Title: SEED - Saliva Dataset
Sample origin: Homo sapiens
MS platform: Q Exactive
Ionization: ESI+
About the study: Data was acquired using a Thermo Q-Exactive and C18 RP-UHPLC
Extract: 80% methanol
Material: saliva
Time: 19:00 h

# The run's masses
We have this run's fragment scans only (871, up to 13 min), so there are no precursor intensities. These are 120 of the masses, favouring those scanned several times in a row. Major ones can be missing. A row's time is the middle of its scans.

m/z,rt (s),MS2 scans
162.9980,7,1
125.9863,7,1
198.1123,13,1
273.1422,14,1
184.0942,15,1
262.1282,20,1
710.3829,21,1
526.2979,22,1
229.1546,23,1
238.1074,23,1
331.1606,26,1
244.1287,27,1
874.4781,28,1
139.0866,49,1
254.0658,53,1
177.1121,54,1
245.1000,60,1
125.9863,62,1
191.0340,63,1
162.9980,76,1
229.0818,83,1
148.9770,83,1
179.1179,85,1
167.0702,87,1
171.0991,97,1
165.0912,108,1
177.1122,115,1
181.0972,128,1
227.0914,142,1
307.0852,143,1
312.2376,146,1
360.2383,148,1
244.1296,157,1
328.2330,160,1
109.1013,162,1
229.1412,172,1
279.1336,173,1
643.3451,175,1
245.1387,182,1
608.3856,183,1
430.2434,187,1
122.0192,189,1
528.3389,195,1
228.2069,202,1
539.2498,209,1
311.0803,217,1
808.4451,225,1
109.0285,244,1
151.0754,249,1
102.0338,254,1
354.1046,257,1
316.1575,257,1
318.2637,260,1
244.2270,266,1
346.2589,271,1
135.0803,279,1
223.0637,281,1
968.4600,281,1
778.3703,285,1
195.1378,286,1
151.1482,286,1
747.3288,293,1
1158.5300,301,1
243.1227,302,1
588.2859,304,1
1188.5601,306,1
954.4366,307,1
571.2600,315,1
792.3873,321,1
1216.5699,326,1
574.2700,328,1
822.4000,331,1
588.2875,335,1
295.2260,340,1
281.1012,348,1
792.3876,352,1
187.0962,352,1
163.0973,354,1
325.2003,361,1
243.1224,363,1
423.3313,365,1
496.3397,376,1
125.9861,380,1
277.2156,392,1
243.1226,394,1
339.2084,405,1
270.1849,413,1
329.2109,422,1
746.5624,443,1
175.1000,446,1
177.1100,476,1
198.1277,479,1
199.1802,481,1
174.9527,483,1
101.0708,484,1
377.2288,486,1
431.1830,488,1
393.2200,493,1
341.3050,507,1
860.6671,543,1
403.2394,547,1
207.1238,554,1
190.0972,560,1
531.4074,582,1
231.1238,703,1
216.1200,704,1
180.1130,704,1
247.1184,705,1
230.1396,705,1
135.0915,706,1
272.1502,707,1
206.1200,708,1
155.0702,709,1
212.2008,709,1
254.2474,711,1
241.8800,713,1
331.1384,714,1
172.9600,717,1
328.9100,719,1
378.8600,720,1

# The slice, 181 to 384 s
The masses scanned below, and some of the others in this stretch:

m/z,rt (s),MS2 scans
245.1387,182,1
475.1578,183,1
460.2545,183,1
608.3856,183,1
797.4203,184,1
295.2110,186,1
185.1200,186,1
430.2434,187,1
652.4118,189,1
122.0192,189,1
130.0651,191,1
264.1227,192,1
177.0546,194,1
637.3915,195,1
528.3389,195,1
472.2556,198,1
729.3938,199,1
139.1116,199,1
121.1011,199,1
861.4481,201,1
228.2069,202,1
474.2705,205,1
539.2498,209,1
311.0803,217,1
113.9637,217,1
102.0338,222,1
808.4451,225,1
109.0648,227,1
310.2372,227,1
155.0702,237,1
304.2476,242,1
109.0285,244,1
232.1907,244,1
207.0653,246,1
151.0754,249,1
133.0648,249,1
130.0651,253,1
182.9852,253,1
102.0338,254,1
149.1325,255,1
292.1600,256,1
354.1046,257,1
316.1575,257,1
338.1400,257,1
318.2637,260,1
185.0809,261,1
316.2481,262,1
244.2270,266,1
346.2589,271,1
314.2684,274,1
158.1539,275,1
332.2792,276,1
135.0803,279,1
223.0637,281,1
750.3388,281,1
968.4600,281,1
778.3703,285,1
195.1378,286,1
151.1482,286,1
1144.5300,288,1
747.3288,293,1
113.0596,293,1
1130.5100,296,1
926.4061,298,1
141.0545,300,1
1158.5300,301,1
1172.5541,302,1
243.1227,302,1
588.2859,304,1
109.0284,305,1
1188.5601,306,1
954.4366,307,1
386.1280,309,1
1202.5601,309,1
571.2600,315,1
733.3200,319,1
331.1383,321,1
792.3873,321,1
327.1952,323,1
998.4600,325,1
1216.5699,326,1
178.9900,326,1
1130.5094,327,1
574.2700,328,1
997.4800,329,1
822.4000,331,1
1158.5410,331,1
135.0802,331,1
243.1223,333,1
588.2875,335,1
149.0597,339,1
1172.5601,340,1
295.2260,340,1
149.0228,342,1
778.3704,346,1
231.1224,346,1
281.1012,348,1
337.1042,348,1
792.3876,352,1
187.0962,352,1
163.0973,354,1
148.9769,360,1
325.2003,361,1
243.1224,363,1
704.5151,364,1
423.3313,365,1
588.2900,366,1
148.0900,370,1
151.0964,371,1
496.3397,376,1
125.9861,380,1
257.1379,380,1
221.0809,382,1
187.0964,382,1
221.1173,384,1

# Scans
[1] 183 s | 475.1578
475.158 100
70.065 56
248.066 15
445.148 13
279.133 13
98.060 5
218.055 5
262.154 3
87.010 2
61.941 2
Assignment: Precursor loses CH2O to 445.148. Low-mass fragments fit 98.060 C5H8NO+, 70.065 C4H8N+. Commonly read as 70.065 (proline immonium), though other structures fit.

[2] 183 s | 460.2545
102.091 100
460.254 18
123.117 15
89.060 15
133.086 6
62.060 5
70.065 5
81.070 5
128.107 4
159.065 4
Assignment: Candidate ion formulas, none certain: C22H38NO9+ 0.80. Under C22H38NO9+: assigned product ions: 133.086 C6H13O3+, 123.117 C9H15+, 89.060 C4H9O2+, 81.070 C6H9+.

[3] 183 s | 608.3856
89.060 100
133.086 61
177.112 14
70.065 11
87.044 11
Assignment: Ion formula C26H58NO14+; adduct and structure open. Estimated probability 0.99.
Peak assignments: m/z 177.112 C8H17O4+; m/z 133.086 C6H13O3+; m/z 89.060 C4H9O2+; m/z 87.044 C4H7O2+

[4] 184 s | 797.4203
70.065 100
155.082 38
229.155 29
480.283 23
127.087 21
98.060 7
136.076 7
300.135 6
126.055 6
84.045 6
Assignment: Ion C39H57N8O10+, likely [M+H]+ of C39H56N8O10; structure open. Estimated probability 0.93. Likely class: Polypeptides.
Peak assignments: m/z 300.135 C16H18N3O3+; m/z 229.155 C11H21N2O3+; m/z 155.082 C7H11N2O2+; m/z 136.076 C8H10NO+; m/z 127.087 C6H11N2O+; m/z 126.055 C6H8NO2+; m/z 98.060 C5H8NO+; m/z 84.045 C4H6NO+; m/z 70.065 C4H8N+

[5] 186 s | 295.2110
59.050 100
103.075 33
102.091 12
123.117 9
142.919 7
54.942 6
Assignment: Ion C14H31O6+, likely [M+H]+ of C14H30O6; structure open. Estimated probability 0.96.
Peak assignments: m/z 123.117 C9H15+; m/z 103.075 C5H11O2+ loss of C9H20O4; m/z 59.050 C3H7O+
Possible structures for C14H30O6 [M+H]+ (probability): COCCOCCCOCCCOCCOCCOC (in silico): 0.08; CC(O)COCC(C)OCCOC(C)COCC(C)O: 0.06; CC(O)COC(C)COCCOCC(C)OCC(C)O: 0.05; OCCCOCCCOCCCOCCOCCCO (in silico): 0.03; something else: 0.78

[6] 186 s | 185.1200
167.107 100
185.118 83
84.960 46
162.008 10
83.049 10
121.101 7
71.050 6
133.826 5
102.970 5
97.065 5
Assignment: Ion C10H17O3+, likely [M+H]+ of C10H16O3; structure open. Estimated probability 0.86.
Peak assignments: m/z 185.118 precursor; m/z 167.107 C10H15O2+ loss of H2O; m/z 121.101 C9H13+ loss of CH2O2 + H2O; m/z 97.065 C6H9O+ loss of C4H8O2; m/z 83.049 C5H7O+ loss of C5H10O2; m/z 71.050 C4H7O+ loss of C6H10O2

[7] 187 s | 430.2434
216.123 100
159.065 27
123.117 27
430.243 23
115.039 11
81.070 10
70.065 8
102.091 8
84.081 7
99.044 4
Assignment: Ion formula C21H36NO8+; adduct and structure open. Estimated probability 0.99.
Peak assignments: m/z 430.243 precursor; m/z 216.123 C10H18NO4+; m/z 159.065 C7H11O4+; m/z 123.117 C9H15+; m/z 115.039 C5H7O3+; m/z 102.091 C5H12NO+; m/z 99.044 C5H7O2+; m/z 84.081 C5H10N+; m/z 81.070 C6H9+; m/z 70.065 C4H8N+

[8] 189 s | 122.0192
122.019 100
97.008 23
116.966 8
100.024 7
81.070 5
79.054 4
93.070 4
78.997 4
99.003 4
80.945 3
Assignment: Unknown.

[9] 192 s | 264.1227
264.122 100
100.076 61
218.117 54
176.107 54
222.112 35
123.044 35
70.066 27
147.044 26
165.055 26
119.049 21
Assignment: Ion C14H18NO4+, likely [M+H]+ of C14H17NO4; structure open. Estimated probability 0.99. Likely class: Carboxylic acids and derivatives.
Peak assignments: m/z 264.122 precursor; m/z 222.112 C12H16NO3+ loss of C2H2O; m/z 218.117 C13H16NO2+ loss of CH2O2; m/z 176.107 C11H14NO+ loss of C3H4O3; m/z 165.055 C9H9O3+ loss of C5H9NO; m/z 147.044 C9H7O2+ loss of C5H11NO2; m/z 123.044 C7H7O2+ loss of C7H11NO2; m/z 119.049 C8H7O+ loss of C6H11NO3; m/z 100.076 C5H10NO+ loss of C9H8O3; m/z 70.066 C4H8N+ loss of C10H10O4
Possible structures for C14H17NO4 [M+H]+ (probability): CC(=O)C=C(C)NC(Cc1ccc(O)cc1)C(=O)O (in silico): 0.11; something else: 0.89

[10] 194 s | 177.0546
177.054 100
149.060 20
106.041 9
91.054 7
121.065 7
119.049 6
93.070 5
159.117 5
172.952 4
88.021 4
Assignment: Ion C10H9O3+, likely [M+H]+ of C10H8O3; structure open. Estimated probability 0.96.
Peak assignments: m/z 177.054 precursor; m/z 149.060 C9H9O2+ loss of CO; m/z 121.065 C8H9O+ loss of C2O2; m/z 119.049 C8H7O+ loss of C2H2O2; m/z 106.041 C7H6O+•; m/z 93.070 C7H9+ loss of C3O3; m/z 91.054 C7H7+ loss of C3H2O3

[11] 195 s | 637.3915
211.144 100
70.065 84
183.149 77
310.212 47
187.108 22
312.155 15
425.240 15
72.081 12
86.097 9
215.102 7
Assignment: Ion C31H53N6O8+, likely [M+H]+ of C31H52N6O8; structure open. Estimated probability 0.99.
Peak assignments: m/z 425.240 C20H33N4O6+; m/z 312.155 C14H22N3O5+; m/z 310.212 C16H28N3O3+; m/z 215.102 C9H15N2O4+; m/z 211.144 C11H19N2O2+; m/z 187.108 C8H15N2O3+; m/z 183.149 C10H19N2O+; m/z 86.097 C5H12N+; m/z 72.081 C4H10N+; m/z 70.065 C4H8N+

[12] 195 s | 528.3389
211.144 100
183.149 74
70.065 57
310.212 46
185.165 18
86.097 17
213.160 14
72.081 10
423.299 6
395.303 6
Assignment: Ion C25H46N5O7+, likely [M+H]+ of C25H45N5O7; structure open. Estimated probability 1.00. Likely class: Polypeptides.
Peak assignments: m/z 395.303 C21H39N4O3+ loss of C4H7NO4; m/z 310.212 C16H28N3O3+; m/z 213.160 C11H21N2O2+; m/z 211.144 C11H19N2O2+; m/z 185.165 C10H21N2O+; m/z 183.149 C10H19N2O+; m/z 86.097 C5H12N+; m/z 72.081 C4H10N+; m/z 70.065 C4H8N+

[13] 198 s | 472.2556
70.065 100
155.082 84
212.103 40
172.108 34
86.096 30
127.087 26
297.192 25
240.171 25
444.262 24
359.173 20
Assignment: Ion C24H34N5O5+, likely [M+H]+ of C24H33N5O5; structure open. Estimated probability 1.00. Likely class: Carboxylic acids and derivatives.
Peak assignments: m/z 444.262 C23H34N5O4+ loss of CO; m/z 297.192 C14H25N4O3+ loss of C10H9NO2; m/z 240.171 C12H22N3O2+; m/z 212.103 C9H14N3O3+; m/z 172.108 C7H14N3O2+; m/z 155.082 C7H11N2O2+; m/z 127.087 C6H11N2O+; m/z 86.096 C5H12N+; m/z 70.065 C4H8N+
Possible structures for C24H33N5O5 [M+H]+ (probability): CCC(C)C1NC(=O)CNC(=O)C2CCCN2C(=O)CNC(=O)C(Cc2ccccc2)NC1=O (in silico): 0.08; CC(C)CC1NC(=O)CNC(=O)C2CCCN2C(=O)CNC(=O)C(Cc2ccccc2)NC1=O (in silico): 0.05; something else: 0.87

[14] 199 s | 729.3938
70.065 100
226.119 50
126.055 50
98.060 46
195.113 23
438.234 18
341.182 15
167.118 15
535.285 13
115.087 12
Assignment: Ion C35H53N8O9+, likely [M+H]+ of C35H52N8O9; structure open. Estimated probability 0.89.
Peak assignments: m/z 438.234 C20H32N5O6+; m/z 226.119 C10H16N3O3+; m/z 195.113 C10H15N2O2+; m/z 167.118 C9H15N2O+; m/z 126.055 C6H8NO2+; m/z 115.087 C5H11N2O+; m/z 98.060 C5H8NO+; m/z 70.065 C4H8N+
Possible structures for C35H52N8O9 [M+H]+ (probability): NC(=O)CCC(NC(=O)C1CCCN1C(=O)C1CCCN1C(=O)C1CCCN1C(=O)C1CCCN1C(=O)C1CCCN1)C(=O)N1CCCC1C(=O)O (in silico): 0.15; something else: 0.85

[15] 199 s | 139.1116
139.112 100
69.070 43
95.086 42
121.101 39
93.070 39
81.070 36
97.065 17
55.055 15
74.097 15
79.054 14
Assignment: Ion formula C9H15O+; adduct and structure open. Estimated probability 1.00.
Peak assignments: m/z 139.112 precursor; m/z 121.101 C9H13+ loss of H2O; m/z 97.065 C6H9O+ loss of C3H6; m/z 95.086 C7H11+ loss of C2H4O; m/z 93.070 C7H9+ loss of C2H6O; m/z 81.070 C6H9+ loss of C3H6O; m/z 79.054 C6H7+ loss of C3H8O; m/z 69.070 C5H9+ loss of C4H6O; m/z 55.055 C4H7+ loss of C5H8O

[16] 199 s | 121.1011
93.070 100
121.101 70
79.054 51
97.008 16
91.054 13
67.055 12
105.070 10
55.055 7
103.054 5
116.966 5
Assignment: Ion formula C9H13+; adduct and structure open. Estimated probability 1.00.
Peak assignments: m/z 121.101 precursor; m/z 105.070 C8H9+ loss of CH4; m/z 93.070 C7H9+ loss of C2H4; m/z 91.054 C7H7+ loss of C2H6; m/z 79.054 C6H7+ loss of C3H6; m/z 67.055 C5H7+ loss of C4H6; m/z 55.055 C4H7+ loss of C5H6
Possible structures for C9H14O [M+H-H2O]+ (probability): cyclonona-2,6-dien-1-ol, OC1C=CCCC=CCC1: 0.06; nona-3,5,7-trien-2-ol, CC=CC=CC=CC(C)O: 0.03; something else: 0.91

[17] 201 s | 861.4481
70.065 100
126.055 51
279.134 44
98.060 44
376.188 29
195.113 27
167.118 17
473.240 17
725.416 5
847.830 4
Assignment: Ion C44H61N8O10+, likely [M+H]+ of C44H60N8O10; structure open. Estimated probability 0.92.
Peak assignments: m/z 725.416 C40H53N8O5+ loss of C4H8O5; m/z 279.134 C14H19N2O4+; m/z 195.113 C10H15N2O2+; m/z 167.118 C9H15N2O+; m/z 126.055 C6H8NO2+; m/z 98.060 C5H8NO+; m/z 70.065 C4H8N+
Possible structures for C44H60N8O10 [M+H]+ (probability): O=C(O)C(Cc1ccc(O)cc1)NC(=O)C1CCCN1C(=O)C1CCCN1C(=O)C1CCCN1C(=O)C1CCCN1C(=O)C1CCCN1C(=O)C1CCCN1C(=O)C1CCCN1 (in silico): 0.22; something else: 0.78

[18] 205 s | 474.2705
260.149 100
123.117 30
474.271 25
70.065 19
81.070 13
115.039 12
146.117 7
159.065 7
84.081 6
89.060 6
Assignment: Ion C23H40NO9+, likely [M+H]+ of C23H39NO9; structure open. Estimated probability 0.92.
Peak assignments: m/z 474.271 precursor; m/z 260.149 C12H22NO5+; m/z 159.065 C7H11O4+; m/z 146.117 C7H16NO2+; m/z 123.117 C9H15+; m/z 115.039 C5H7O3+; m/z 89.060 C4H9O2+; m/z 84.081 C5H10N+; m/z 81.070 C6H9+; m/z 70.065 C4H8N+
Possible structures for C23H39NO9 [M+H]+ (probability): COC(=O)CCC(=O)OCCOCCN1C(C)(C)CC(OC(=O)CCC(=O)OC)CC1(C)C (in silico): 0.22; something else: 0.78

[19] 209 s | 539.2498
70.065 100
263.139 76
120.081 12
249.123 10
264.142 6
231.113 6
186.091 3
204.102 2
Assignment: Ion formula C28H35N4O7+; adduct and structure open. Estimated probability 0.99. Likely class: Polypeptides.
Peak assignments: m/z 263.139 C14H19N2O3+; m/z 249.123 C13H17N2O3+; m/z 231.113 C13H15N2O2+; m/z 120.081 C8H10N+; m/z 70.065 C4H8N+

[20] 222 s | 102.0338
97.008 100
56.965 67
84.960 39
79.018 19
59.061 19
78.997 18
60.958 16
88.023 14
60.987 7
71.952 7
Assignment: No annotation.

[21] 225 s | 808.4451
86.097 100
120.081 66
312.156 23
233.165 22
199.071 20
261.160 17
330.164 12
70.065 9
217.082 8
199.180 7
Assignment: Ion formula C38H62N7O12+; adduct and structure open. Estimated probability 0.92.
Peak assignments: m/z 261.160 C15H21N2O2+; m/z 233.165 C14H21N2O+; m/z 217.082 C8H13N2O5+; m/z 199.180 C11H23N2O+; m/z 199.071 C8H11N2O4+; m/z 120.081 C8H10N+; m/z 86.097 C5H12N+; m/z 70.065 C4H8N+

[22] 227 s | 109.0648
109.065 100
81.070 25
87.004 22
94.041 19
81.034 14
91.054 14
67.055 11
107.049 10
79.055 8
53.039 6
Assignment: Ion C7H9O+, likely [M+H]+ of C7H8O; structure open. Estimated probability 0.97.
Peak assignments: m/z 109.065 precursor; m/z 94.041 C6H6O+•; m/z 91.054 C7H7+ loss of H2O; m/z 81.070 C6H9+ loss of CO; m/z 81.034 C5H5O+ loss of C2H4; m/z 79.055 C6H7+ loss of CH2O; m/z 67.055 C5H7+ loss of C2H2O; m/z 53.039 C4H5+ loss of C3H4O
Possible structures for C7H8O [M+H]+ (probability): p-cresol, Cc1ccc(O)cc1: 0.19; O-Cresol, Cc1ccccc1O: 0.10; Cc1cccc(O)c1: 0.05; Benzyl alcohol, OCc1ccccc1: 0.04; something else: 0.62

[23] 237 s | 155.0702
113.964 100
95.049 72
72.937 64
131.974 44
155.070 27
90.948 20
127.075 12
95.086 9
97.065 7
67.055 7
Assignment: Ion formula C8H11O3+; adduct and structure open. Much of the strong signal is not assigned to this ion.

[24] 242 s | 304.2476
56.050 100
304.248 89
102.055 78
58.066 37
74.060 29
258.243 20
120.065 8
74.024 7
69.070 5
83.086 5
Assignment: Ion C16H34NO4+, likely [M+H]+ of C16H33NO4; structure open. Estimated probability 0.83.
Peak assignments: m/z 304.248 precursor; m/z 258.243 C15H32NO2+ loss of CH2O2; m/z 120.065 C4H10NO3+ loss of C12H24O; m/z 102.055 C4H8NO2+; m/z 83.086 C6H11+; m/z 74.060 C3H8NO+; m/z 74.024 C2H4NO2+; m/z 69.070 C5H9+; m/z 58.066 C3H8N+; m/z 56.050 C3H6N+

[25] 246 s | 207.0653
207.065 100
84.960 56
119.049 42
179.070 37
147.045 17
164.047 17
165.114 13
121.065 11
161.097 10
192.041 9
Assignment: Ion formula C11H11O4+; adduct and structure open. Estimated probability 0.97.
Peak assignments: m/z 207.065 precursor; m/z 192.041 C10H8O4+•; m/z 179.070 C10H11O3+ loss of CO; m/z 164.047 C9H8O3+•; m/z 147.045 C9H7O2+ loss of C2H4O2; m/z 121.065 C8H9O+ loss of C3H2O3; m/z 119.049 C8H7O+ loss of C3H4O3

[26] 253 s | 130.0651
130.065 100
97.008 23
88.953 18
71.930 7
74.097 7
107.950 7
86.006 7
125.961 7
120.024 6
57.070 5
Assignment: Tentative composition C9H8N+.

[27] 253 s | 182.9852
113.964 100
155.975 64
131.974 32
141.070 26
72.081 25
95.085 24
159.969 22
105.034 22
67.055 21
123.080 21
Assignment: Reads as inorganic or metal-containing ion. This scan alone may not settle the call. Estimated probability 0.78.

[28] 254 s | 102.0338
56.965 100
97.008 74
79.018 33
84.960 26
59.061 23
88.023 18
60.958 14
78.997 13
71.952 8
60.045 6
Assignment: No confident match or formula.

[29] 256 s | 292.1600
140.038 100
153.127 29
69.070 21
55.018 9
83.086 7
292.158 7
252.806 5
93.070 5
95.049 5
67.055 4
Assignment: Low-mass fragments fit 83.086 C6H11+, 69.070 C5H9+, 55.018 C3H3O+.

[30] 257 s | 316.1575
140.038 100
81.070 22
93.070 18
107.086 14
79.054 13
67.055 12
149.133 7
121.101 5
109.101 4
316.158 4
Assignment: Tentative composition C15H26NO4S+. Estimated probability 0.83.
Peak assignments: m/z 316.158 precursor; m/z 149.133 C11H17+ loss of C4H9NO4S; m/z 140.038 C3H10NO3S+ loss of C12H16O; m/z 121.101 C9H13+ loss of C6H13NO4S; m/z 109.101 C8H13+; m/z 107.086 C8H11+; m/z 93.070 C7H9+; m/z 81.070 C6H9+; m/z 79.054 C6H7+; m/z 67.055 C5H7+

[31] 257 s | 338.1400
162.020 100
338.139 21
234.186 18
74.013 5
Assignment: Tentative composition C15H25NNaO4S+. This ion alone may not settle the call. Estimated probability 0.81.
Peak assignments: m/z 338.139 precursor; m/z 234.186 C15H24NO+ loss of HNaO3S; m/z 162.020 C3H9NNaO3S+ loss of C12H16O

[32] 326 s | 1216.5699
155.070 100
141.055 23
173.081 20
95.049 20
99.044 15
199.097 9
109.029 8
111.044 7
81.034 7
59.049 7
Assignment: Low-mass fragments fit 173.081 C8H13O4+, 155.070 C8H11O3+, 141.055 C7H9O3+, 111.044 C6H7O2+, 109.029 C6H5O2+, 99.044 C5H7O2+, 95.049 C6H7O+, 81.034 C5H5O+, 59.049 C3H7O+.

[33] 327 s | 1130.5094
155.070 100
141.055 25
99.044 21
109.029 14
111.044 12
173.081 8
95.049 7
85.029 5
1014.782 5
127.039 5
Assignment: Ion C46H84NO30+, likely [2M+NH4]+ of C23H40O15; structure open. This ion alone may not settle the call. Estimated probability 0.74.
Peak assignments: m/z 173.081 C8H13O4+; m/z 155.070 C8H11O3+; m/z 141.055 C7H9O3+; m/z 127.039 C6H7O3+; m/z 111.044 C6H7O2+; m/z 109.029 C6H5O2+; m/z 99.044 C5H7O2+; m/z 95.049 C6H7O+; m/z 85.029 C4H5O2+

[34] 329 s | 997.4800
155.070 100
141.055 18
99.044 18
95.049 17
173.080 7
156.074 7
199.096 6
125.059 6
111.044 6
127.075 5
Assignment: Low-mass fragments fit 155.070 C8H11O3+, 141.055 C7H9O3+, 127.075 C7H11O2+, 111.044 C6H7O2+, 99.044 C5H7O2+, 95.049 C6H7O+.

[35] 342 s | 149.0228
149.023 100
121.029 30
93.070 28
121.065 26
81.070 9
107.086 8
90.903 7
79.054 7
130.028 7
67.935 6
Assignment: Tentative composition C8H5O3+. This scan alone may not settle the call.

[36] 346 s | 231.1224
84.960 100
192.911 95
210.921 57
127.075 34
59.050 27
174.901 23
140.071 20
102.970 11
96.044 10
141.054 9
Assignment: Tentative composition C11H19O5+. This ion alone may not settle the call. Much of the strong signal is not assigned to this ion.

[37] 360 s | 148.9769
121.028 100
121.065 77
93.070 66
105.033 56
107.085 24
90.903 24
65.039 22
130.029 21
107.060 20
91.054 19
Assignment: Unassigned.

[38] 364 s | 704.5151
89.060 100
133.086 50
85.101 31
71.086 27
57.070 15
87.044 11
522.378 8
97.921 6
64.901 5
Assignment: Tentatively CCCCCCCCCCOCCOCCOCCOCCOCCOCCOCCOCCOCCOCCOCCOCCO or a related isomer (C34H70O13, [M+NH4]+). Estimated probability 0.56.
Peak assignments: m/z 133.086 C6H13O3+; m/z 89.060 C4H9O2+; m/z 87.044 C4H7O2+; m/z 85.101 C6H13+; m/z 71.086 C5H11+; m/z 57.070 C4H9+

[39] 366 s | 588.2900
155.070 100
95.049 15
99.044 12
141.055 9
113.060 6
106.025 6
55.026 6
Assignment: Low-mass fragments fit 155.070 C8H11O3+, 141.055 C7H9O3+, 113.060 C6H9O2+, 99.044 C5H7O2+, 95.049 C6H7O+.

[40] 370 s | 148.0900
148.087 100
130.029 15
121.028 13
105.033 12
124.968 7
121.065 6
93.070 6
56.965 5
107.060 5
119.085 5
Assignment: Low-mass fragments fit 121.065 C8H9O+, 119.085 C9H11+, 93.070 C7H9+.

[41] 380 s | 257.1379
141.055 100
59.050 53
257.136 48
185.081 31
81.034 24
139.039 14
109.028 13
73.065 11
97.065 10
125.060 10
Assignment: Candidate ion formulas, none certain: C13H21O5+ 0.85. The first would be C13H20O5 as [M+H]+. Under C13H21O5+: assigned ions: 185.081 C9H13O4+, 141.055 C7H9O3+, 139.039 C7H7O3+, 125.060 C7H9O2+, 109.028 C6H5O2+, 97.065 C6H9O+, 81.034 C5H5O+, 73.065 C4H9O+, 59.050 C3H7O+.

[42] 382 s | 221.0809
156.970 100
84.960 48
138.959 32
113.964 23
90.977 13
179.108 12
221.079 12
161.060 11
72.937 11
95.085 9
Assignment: Ion formula C12H13O4+; adduct and structure open. This scan alone may not settle the call. Much of the strong signal is not assigned to this ion.

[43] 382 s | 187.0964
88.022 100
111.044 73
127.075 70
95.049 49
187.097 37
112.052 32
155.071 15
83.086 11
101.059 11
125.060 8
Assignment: Ion formula C9H15O4+; adduct and structure open. Estimated probability 0.98.
Peak assignments: m/z 187.097 precursor; m/z 155.071 C8H11O3+ loss of CH4O; m/z 127.075 C7H11O2+ loss of C2H4O2; m/z 125.060 C7H9O2+ loss of C2H6O2; m/z 111.044 C6H7O2+ loss of C3H8O2; m/z 101.059 C5H9O2+ loss of C4H6O2; m/z 95.049 C6H7O+ loss of C3H8O3; m/z 83.086 C6H11+ loss of C3H4O4

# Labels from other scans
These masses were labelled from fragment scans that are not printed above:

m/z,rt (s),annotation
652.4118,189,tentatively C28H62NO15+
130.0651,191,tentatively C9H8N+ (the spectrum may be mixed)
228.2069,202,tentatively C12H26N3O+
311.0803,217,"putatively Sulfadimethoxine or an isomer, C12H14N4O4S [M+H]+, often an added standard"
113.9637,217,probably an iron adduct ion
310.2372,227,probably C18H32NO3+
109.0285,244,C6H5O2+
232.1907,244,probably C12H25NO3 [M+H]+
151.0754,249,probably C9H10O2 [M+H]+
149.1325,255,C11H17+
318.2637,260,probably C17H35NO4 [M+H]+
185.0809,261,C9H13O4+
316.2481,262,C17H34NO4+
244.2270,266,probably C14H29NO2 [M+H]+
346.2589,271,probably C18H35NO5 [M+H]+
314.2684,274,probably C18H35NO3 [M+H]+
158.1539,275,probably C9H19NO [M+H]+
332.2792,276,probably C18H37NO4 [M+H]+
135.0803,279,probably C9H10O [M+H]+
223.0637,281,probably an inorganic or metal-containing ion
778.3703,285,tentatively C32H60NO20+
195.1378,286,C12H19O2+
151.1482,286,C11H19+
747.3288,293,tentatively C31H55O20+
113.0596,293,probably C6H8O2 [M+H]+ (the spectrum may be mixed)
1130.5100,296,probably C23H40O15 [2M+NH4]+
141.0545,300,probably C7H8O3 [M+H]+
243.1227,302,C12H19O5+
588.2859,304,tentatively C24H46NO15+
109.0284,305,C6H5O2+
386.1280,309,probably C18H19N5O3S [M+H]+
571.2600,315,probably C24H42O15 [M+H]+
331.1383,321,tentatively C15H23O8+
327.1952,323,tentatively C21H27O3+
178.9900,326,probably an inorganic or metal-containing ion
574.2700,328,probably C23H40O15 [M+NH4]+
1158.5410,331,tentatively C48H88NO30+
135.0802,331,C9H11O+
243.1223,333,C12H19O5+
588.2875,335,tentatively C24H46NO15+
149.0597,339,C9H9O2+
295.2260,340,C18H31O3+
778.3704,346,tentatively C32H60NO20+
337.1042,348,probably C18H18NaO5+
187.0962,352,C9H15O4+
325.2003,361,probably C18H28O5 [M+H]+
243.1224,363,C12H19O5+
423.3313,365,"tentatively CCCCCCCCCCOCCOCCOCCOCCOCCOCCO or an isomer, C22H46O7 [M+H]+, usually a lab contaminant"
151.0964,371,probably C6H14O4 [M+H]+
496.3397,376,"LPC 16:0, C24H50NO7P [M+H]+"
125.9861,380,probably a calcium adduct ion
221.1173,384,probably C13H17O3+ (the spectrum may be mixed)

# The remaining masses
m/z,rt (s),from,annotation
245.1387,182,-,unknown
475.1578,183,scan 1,unknown
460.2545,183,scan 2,unknown
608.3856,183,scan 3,C26H58NO14+
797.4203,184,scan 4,probably C39H56N8O10 [M+H]+
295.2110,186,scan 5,probably C14H30O6 [M+H]+
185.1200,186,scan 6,probably C10H16O3 [M+H]+
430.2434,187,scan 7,C21H36NO8+
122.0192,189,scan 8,unknown
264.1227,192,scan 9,probably C14H17NO4 [M+H]+
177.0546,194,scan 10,probably C10H8O3 [M+H]+
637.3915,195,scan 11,probably C31H52N6O8 [M+H]+
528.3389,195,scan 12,probably C25H45N5O7 [M+H]+
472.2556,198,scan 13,probably C24H33N5O5 [M+H]+
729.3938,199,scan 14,probably C35H52N8O9 [M+H]+
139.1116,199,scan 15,C9H15O+
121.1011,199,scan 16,C9H13+
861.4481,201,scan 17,probably C44H60N8O10 [M+H]+
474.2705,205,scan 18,probably C23H39NO9 [M+H]+
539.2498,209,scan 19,C28H35N4O7+
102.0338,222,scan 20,unknown
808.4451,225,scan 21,C38H62N7O12+
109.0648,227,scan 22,probably C7H8O [M+H]+
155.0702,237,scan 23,probably C8H11O3+ (the spectrum may be mixed)
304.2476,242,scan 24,probably C16H33NO4 [M+H]+
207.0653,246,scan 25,C11H11O4+
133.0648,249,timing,probably [M+H-H2O]+ of the molecule that gives 151.0754 (C9H10O2)
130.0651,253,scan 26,tentatively C9H8N+
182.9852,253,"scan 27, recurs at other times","probably an inorganic or metal-containing ion (perhaps background, or a peak's tail)"
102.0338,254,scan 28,unknown
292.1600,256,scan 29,unknown
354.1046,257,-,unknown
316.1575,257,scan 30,tentatively C15H26NO4S+
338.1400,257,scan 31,tentatively C15H25NNaO4S+
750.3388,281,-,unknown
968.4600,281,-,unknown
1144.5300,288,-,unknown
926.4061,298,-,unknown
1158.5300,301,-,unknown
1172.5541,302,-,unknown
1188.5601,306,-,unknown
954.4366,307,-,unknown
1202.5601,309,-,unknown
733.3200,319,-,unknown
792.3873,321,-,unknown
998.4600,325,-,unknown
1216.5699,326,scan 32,unknown
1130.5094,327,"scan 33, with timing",probably [2M+NH4]+ of the molecule that gives 574.2700 (C23H40O15)
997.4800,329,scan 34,unknown
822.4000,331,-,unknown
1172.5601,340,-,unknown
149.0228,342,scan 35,tentatively C8H5O3+
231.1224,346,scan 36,tentatively C11H19O5+ (the spectrum may be mixed)
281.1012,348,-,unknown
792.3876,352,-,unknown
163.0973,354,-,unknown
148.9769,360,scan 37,unknown
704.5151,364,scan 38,"tentatively CCCCCCCCCCOCCOCCOCCOCCOCCOCCOCCOCCOCCOCCOCCOCCO or an isomer, C34H70O13 [M+NH4]+, usually a lab contaminant"
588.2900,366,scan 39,unknown
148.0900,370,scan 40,unknown
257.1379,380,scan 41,unknown
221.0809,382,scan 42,probably C12H13O4+ (the spectrum may be mixed)
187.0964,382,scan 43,C9H15O4+

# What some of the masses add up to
- At 249 s, 2 masses probably come from one molecule, C9H10O2: 151.0754 [M+H]+ and 133.0648 [M+H-H2O]+.
- At 328 s, 2 masses probably come from one molecule, C23H40O15: 574.2700 [M+NH4]+ and 1130.5094 [2M+NH4]+.